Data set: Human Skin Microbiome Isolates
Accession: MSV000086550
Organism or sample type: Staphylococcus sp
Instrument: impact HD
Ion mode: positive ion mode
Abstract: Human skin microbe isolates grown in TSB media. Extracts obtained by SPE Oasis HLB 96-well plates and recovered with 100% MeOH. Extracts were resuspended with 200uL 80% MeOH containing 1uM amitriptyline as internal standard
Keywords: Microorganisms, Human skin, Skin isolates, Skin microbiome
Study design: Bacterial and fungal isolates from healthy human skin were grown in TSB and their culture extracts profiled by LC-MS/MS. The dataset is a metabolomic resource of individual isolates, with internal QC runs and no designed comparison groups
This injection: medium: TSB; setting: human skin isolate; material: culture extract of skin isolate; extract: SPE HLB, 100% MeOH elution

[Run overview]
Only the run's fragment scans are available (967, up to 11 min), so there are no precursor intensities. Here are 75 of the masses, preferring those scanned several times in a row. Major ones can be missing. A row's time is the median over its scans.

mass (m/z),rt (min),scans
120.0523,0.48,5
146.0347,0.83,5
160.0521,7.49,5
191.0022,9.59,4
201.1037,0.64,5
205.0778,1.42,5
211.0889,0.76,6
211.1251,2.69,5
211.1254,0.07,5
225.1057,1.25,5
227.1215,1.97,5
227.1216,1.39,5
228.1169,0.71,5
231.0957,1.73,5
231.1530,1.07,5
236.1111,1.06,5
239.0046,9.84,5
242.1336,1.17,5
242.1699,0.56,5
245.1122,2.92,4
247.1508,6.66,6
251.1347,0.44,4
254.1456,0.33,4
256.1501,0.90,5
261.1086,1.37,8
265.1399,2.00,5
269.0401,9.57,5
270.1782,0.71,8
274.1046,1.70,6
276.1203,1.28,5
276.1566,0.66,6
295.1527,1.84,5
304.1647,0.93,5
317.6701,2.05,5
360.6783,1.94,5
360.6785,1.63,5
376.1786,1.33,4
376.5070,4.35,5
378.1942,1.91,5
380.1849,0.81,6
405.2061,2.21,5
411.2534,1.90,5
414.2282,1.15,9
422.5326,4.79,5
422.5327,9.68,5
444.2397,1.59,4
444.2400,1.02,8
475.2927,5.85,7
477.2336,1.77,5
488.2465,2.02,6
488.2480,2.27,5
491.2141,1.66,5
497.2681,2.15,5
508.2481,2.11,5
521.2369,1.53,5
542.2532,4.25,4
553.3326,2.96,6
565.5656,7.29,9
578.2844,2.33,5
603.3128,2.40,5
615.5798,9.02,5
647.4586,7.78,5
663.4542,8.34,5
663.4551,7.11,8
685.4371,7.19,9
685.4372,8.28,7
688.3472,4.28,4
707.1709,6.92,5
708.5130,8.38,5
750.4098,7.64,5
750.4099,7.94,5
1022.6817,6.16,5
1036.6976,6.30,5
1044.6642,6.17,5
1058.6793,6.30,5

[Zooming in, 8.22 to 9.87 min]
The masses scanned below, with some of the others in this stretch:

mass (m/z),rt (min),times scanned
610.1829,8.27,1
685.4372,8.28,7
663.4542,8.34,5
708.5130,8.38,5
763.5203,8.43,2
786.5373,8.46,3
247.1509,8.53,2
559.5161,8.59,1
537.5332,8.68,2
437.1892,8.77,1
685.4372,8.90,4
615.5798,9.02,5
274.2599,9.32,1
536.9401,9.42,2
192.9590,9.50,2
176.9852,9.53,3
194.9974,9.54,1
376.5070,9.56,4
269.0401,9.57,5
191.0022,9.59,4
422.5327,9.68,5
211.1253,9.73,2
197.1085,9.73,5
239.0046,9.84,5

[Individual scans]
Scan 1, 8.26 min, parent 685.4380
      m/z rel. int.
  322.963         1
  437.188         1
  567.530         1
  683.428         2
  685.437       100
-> The ion is C42H63NaO4P+. This ion alone may not settle the call.

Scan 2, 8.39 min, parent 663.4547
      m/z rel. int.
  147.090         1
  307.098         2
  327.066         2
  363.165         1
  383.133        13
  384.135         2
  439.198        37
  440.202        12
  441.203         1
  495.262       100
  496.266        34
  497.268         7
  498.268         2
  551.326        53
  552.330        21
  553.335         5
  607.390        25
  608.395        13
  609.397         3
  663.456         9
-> The ion is C42H64O4P+. This scan alone may not settle the call.

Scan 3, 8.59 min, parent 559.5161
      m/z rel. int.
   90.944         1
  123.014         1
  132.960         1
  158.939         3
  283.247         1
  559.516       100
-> Reads as inorganic or metal-containing ion. This scan alone may not settle the call.

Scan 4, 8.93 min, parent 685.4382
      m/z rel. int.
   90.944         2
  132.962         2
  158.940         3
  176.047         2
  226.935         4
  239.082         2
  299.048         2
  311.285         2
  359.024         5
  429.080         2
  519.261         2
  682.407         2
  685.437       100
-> Tentative composition C42H63NaO4P+. This ion alone may not settle the call.

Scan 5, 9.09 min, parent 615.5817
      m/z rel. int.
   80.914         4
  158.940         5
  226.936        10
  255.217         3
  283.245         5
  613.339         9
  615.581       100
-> Reads as inorganic or metal-containing ion. This scan alone may not settle the call.

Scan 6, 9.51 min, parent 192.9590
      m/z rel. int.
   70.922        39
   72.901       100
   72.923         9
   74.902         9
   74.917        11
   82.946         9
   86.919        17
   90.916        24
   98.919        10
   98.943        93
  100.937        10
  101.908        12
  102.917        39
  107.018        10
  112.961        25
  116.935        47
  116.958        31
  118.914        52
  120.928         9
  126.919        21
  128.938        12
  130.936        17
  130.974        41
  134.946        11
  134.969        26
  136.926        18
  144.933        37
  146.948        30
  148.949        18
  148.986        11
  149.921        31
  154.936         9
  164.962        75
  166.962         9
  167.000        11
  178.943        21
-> Reads as inorganic or metal-containing ion.

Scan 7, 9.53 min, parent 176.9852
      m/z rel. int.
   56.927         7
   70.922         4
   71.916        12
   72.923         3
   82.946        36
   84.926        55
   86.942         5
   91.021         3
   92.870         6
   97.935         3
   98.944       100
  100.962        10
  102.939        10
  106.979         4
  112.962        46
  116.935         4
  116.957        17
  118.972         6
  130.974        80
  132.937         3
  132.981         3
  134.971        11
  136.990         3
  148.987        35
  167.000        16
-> Reads as inorganic or metal-containing ion.

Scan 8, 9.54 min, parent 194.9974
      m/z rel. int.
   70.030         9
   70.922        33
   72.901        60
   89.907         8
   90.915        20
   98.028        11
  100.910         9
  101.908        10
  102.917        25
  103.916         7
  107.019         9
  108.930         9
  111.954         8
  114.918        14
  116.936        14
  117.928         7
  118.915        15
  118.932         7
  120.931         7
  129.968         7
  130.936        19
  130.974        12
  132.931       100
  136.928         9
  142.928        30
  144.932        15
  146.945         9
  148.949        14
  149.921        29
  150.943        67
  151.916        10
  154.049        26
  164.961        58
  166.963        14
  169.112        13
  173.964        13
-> Reads as inorganic or metal-containing ion.

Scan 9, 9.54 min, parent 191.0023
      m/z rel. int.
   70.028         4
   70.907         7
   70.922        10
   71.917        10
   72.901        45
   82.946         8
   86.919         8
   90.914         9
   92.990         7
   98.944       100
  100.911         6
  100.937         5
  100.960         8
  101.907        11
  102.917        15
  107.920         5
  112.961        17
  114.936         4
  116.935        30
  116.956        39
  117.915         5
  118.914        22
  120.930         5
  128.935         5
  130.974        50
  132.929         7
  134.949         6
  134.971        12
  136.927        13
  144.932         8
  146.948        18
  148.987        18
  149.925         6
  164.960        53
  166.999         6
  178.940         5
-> Reads as inorganic or metal-containing ion.

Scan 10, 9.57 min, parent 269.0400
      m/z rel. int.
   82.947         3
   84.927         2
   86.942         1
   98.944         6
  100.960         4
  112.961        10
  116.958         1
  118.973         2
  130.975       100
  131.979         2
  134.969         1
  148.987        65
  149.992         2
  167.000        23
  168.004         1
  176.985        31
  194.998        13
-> Reads as inorganic or metal-containing ion.

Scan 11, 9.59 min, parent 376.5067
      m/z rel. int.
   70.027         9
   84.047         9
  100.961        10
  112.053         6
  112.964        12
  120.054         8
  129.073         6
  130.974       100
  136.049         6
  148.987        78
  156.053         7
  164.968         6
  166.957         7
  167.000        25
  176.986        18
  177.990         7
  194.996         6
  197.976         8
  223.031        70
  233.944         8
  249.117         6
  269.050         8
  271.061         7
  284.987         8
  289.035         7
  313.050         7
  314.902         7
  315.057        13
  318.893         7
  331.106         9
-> Reads as inorganic or metal-containing ion. This scan alone may not settle the call.

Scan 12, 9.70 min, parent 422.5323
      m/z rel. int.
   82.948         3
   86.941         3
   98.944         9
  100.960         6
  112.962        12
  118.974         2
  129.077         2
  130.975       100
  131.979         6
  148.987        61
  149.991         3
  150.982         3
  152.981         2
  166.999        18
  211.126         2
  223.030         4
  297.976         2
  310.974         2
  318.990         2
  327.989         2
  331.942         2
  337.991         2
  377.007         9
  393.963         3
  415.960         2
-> Reads as inorganic or metal-containing ion.

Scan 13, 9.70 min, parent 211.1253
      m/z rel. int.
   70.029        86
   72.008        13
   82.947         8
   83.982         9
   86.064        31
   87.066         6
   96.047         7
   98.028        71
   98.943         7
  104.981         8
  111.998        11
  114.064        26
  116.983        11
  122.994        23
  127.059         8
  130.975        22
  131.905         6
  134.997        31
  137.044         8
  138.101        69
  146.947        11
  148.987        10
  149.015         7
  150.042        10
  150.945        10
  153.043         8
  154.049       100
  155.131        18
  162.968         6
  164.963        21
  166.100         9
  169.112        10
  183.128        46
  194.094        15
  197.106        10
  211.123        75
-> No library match. Formula: undetermined.

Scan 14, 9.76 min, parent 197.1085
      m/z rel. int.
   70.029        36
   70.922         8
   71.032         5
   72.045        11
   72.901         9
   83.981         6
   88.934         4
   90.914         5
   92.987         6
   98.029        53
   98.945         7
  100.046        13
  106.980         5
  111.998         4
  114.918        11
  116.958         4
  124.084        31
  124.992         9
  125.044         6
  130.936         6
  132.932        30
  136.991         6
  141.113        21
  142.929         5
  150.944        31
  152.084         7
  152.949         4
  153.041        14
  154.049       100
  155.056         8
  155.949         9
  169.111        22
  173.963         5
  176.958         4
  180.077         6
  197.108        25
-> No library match. Formula: undetermined.

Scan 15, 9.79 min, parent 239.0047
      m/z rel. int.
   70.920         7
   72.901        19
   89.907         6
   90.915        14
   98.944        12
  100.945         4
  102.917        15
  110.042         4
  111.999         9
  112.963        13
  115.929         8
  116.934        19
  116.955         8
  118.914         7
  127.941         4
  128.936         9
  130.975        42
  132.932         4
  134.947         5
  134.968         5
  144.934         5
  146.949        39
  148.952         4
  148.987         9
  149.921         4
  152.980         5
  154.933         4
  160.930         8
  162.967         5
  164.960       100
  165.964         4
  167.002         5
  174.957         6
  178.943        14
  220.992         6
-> Reads as inorganic or metal-containing ion.

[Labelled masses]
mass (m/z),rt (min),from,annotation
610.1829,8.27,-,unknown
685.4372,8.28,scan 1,probably C42H63NaO4P+
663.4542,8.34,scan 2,probably C42H64O4P+
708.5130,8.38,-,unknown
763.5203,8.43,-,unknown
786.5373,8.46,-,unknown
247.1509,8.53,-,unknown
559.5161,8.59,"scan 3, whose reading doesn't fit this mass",unknown
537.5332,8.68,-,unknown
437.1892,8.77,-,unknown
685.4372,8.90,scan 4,tentatively C42H63NaO4P+
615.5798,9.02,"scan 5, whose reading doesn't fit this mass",unknown
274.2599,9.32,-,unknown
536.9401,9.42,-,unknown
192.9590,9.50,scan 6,probably an inorganic or metal-containing ion
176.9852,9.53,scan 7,probably an inorganic or metal-containing ion
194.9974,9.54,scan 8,probably an inorganic or metal-containing ion
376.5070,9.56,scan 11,probably an inorganic or metal-containing ion
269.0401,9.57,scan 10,probably an inorganic or metal-containing ion
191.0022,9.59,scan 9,probably an inorganic or metal-containing ion
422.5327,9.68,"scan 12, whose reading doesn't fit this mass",unknown
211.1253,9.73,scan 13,unknown
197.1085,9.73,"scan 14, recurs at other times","unknown (perhaps background, or a peak's tail)"
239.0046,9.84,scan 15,probably an inorganic or metal-containing ion